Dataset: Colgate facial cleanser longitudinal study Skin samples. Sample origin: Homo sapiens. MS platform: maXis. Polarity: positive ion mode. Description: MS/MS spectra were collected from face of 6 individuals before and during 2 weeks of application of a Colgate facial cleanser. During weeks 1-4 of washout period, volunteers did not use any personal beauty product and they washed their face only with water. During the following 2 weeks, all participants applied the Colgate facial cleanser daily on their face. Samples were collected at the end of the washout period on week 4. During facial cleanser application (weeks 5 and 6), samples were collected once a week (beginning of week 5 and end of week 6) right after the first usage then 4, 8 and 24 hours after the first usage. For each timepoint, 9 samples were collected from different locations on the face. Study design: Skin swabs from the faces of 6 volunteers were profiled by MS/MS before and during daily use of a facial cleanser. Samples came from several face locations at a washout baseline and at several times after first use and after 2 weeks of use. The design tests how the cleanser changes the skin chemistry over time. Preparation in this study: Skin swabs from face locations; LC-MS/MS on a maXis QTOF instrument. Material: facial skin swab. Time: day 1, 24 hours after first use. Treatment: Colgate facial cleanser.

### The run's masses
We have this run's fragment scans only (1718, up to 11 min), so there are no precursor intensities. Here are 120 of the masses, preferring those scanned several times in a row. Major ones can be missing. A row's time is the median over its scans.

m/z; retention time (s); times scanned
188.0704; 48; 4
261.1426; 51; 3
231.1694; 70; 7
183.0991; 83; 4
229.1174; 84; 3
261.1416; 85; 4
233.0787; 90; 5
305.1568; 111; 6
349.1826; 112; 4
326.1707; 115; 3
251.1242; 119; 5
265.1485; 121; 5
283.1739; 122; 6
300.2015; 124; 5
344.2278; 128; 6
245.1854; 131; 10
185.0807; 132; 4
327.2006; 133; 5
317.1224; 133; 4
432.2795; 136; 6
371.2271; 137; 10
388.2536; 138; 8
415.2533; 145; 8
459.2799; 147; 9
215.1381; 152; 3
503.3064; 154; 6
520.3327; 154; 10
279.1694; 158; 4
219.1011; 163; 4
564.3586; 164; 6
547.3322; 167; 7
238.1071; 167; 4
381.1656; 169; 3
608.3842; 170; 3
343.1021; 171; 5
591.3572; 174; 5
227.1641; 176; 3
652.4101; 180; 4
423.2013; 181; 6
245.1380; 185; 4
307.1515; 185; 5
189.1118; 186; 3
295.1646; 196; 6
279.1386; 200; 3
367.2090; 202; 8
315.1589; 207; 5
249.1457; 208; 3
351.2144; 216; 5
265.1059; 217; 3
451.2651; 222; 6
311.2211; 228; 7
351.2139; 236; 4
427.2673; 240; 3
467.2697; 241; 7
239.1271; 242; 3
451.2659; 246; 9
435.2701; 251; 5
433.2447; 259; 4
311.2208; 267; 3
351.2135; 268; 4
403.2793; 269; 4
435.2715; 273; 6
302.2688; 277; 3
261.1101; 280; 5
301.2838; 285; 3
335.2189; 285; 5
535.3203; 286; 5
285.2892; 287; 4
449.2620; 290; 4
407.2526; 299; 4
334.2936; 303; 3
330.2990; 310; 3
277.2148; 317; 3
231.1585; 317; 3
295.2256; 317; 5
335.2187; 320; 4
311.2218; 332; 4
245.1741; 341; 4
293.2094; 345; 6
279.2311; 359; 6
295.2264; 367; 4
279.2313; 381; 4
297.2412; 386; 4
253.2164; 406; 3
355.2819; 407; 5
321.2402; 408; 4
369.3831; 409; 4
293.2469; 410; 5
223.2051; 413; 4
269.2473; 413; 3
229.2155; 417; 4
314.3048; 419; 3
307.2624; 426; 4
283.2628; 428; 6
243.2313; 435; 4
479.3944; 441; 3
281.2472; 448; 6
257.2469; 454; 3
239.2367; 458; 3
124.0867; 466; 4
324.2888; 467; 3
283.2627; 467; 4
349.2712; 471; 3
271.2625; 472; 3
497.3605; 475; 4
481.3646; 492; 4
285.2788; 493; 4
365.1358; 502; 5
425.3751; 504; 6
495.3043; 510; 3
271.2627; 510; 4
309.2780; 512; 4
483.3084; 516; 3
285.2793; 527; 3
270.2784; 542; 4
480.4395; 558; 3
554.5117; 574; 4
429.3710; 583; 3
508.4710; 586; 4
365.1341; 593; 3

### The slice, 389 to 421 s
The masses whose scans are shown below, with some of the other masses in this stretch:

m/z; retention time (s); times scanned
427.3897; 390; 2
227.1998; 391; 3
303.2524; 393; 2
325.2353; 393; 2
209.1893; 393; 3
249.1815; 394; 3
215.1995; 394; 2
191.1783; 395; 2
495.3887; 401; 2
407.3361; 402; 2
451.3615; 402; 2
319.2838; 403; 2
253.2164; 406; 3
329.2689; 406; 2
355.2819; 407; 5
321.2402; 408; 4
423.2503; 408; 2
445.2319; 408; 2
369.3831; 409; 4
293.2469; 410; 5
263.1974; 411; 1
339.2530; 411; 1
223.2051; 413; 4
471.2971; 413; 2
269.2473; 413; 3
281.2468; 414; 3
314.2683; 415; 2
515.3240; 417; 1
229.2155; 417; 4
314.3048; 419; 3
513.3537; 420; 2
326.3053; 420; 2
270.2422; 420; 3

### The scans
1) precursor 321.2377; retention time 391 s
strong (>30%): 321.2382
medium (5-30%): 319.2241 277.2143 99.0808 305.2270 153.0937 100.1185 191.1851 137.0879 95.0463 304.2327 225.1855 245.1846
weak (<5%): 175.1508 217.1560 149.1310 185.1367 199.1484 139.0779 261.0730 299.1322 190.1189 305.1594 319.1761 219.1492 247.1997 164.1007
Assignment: Ion formula probably C18H34NaO3+. A better scan would help confirm this.

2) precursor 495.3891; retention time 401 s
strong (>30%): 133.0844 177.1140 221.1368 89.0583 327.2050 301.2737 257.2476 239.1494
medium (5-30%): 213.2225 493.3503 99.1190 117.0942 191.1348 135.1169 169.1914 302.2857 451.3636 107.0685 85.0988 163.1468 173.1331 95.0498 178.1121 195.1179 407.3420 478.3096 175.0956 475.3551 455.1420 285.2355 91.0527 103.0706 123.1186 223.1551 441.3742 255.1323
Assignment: By mass alone: 135.1169 C10H15+, 95.0498 C6H7O+, 89.0583 C4H9O2+. Often a marker: 89.0583 (polyethylene glycol unit); isomers are possible. Formula: undetermined. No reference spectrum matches.

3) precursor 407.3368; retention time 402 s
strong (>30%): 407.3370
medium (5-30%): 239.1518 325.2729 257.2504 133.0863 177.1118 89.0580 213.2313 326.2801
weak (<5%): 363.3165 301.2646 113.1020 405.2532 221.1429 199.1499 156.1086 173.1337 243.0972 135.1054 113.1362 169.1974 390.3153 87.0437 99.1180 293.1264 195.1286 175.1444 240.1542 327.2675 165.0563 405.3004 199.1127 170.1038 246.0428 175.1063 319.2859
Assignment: Composition C22H47O6+; not identified further.

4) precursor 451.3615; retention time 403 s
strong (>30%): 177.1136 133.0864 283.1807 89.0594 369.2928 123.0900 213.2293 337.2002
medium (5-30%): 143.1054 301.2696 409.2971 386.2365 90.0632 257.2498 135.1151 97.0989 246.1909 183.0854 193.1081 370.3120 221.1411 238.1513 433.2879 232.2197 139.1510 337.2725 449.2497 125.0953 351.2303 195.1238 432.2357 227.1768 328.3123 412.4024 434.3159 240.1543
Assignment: Ion C24H51O7+, likely [M+H]+ of C24H50O7; structure open. Some main peaks are unassigned, so the spectrum may be mixed.

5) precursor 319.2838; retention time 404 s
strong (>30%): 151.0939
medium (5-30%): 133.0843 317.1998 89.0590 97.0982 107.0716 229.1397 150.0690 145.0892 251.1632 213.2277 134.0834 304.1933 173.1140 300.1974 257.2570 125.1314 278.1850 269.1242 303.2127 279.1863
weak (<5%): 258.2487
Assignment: Ion C18H39O4+, likely [M+H]+ of C18H38O4; structure open. Some main peaks are unassigned, so the spectrum may be mixed.

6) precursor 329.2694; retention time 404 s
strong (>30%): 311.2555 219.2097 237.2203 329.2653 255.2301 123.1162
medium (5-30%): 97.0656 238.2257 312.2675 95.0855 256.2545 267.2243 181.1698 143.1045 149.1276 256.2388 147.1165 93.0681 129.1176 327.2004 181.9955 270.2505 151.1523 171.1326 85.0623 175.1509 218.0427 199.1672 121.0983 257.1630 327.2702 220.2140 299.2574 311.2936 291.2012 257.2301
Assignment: Ion C19H37O4+, likely [M+H]+ of C19H36O4; structure open. Estimated probability 0.71.
Peaks:
95.0855 C7H11+
97.0656 C6H9O+
123.1162 C9H15+
147.1165 C11H15+
199.1672 C12H23O2+
219.2097 C16H27+
237.2203 C16H29O+
255.2301 C16H31O2+
299.2574 C18H35O3+
311.2555 C19H35O3+
329.2653 precursor

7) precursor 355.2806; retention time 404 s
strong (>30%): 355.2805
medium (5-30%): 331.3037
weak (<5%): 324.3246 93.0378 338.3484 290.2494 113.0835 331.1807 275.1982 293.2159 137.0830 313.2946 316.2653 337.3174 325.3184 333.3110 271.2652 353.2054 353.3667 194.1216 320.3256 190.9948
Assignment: Ion formula probably C21H39O4+. A better scan would help confirm this.

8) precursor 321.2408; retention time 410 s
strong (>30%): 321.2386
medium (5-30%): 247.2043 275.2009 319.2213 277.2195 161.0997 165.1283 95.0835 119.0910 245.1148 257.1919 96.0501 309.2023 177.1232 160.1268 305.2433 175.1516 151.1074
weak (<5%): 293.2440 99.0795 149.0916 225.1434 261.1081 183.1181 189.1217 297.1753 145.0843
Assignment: Ion C20H33O3+, likely [M+H]+ of C20H32O3; structure open.

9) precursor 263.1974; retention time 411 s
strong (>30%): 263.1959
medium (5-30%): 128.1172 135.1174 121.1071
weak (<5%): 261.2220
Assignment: Composition C15H28NaO2+; not identified further. Another ion of the same compound would help confirm this.

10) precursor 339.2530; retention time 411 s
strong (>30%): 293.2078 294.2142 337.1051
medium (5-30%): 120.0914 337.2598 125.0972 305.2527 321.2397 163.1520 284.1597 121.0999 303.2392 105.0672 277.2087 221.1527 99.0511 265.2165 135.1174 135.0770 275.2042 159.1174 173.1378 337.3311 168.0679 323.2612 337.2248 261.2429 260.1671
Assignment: Composition C20H35O4+; not identified further.

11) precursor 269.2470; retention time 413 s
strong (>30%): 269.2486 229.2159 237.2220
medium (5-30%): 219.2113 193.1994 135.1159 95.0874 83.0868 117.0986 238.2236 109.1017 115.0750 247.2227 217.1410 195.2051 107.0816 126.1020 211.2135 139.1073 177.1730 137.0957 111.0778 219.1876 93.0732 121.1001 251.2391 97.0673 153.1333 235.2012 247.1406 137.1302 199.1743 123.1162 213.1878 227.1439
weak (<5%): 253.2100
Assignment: Composition C17H33O2+; not identified further.

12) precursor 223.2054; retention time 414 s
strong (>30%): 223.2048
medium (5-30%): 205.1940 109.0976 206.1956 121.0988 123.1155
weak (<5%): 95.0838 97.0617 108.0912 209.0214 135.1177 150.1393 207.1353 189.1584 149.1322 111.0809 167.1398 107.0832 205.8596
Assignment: Composition C15H27O+; not identified further. A better scan would help confirm this.

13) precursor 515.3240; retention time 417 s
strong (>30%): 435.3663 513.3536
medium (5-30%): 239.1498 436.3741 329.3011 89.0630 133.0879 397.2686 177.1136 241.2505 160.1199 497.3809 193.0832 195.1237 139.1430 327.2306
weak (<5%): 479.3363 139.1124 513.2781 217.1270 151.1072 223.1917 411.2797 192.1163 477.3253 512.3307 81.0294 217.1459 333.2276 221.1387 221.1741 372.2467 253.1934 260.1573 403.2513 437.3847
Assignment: Ion C24H51O9S+, likely [M+H]+ of C24H50O9S; structure open. Estimated probability 0.75.
Peaks:
139.1124 C9H15O+
239.1498 C10H23O6+
241.2505 C16H33O+
329.3011 C20H41O3+
333.2276 C17H33O6+
435.3663 C24H51O6+
Candidates for C24H50O9S [M+H]+, with the chance of each:
CCCCCCCCCCCCCCOCCOCCOCCOCCOCCOS(=O)(=O)O (38%)
not listed (62%)

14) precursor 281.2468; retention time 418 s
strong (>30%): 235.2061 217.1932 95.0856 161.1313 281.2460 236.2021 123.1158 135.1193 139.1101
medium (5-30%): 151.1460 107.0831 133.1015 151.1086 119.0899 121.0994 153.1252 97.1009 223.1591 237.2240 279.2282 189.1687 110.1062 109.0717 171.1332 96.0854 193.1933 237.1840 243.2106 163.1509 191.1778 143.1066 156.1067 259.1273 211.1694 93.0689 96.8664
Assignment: Composition C18H33O2+; not identified further.

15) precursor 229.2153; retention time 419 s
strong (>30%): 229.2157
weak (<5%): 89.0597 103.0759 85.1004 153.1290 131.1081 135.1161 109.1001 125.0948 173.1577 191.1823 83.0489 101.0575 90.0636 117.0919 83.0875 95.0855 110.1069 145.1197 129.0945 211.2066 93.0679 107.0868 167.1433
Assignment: Ion C14H29O2+, likely [M+H]+ of C14H28O2; structure open. Estimated probability 0.93. Likely class: Fatty Acyls. A better scan would help confirm this.
Peaks:
83.0489 C5H7O+
85.1004 C6H13+
95.0855 C7H11+
103.0759 C5H11O2+
109.1001 C8H13+
117.0919 C6H13O2+
125.0948 C8H13O+
167.1433 C11H19O+
229.2157 precursor

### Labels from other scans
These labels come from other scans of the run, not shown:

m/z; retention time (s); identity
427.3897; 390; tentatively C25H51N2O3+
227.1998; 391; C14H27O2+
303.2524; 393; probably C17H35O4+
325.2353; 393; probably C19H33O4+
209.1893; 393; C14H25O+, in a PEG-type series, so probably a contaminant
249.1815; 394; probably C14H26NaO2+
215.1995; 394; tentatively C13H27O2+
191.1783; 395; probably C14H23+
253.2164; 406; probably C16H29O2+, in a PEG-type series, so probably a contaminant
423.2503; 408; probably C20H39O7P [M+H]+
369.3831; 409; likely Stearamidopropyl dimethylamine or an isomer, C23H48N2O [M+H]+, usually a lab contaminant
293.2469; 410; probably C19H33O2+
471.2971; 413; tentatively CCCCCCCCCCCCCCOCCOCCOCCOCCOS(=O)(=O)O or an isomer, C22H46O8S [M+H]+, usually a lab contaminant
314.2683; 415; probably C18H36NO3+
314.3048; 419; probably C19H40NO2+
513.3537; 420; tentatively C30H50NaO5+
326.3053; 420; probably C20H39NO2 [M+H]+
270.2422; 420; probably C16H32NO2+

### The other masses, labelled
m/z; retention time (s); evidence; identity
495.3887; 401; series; probably a PEG-type polymer or detergent, in a series with steps of C2H4O
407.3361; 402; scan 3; probably C22H47O6+, in a PEG-type series, so probably a contaminant
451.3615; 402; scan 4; probably C24H50O7 [M+H]+ (the spectrum may be mixed), in a PEG-type series, so probably a contaminant
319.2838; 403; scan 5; probably C18H38O4 [M+H]+ (the spectrum may be mixed), in a PEG-type series, so probably a contaminant
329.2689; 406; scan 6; probably C19H36O4 [M+H]+
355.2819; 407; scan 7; tentatively C21H39O4+, in a PEG-type series, so probably a contaminant
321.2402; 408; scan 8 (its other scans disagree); probably C20H32O3 [M+H]+
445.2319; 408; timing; probably [M+Na]+ of the molecule that gives 423.2503 (C20H39O7P)
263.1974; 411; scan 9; probably C15H28NaO2+
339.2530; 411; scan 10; probably C20H35O4+
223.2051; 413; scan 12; probably C15H27O+
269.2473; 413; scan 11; probably C17H33O2+
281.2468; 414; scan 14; probably C18H33O2+
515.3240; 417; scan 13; probably C24H50O9S [M+H]+
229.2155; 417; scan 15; probably C14H28O2 [M+H]+

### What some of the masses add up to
- At 408 s, 2 masses probably come from one molecule, C20H39O7P: 423.2503 [M+H]+ and 445.2319 [M+Na]+.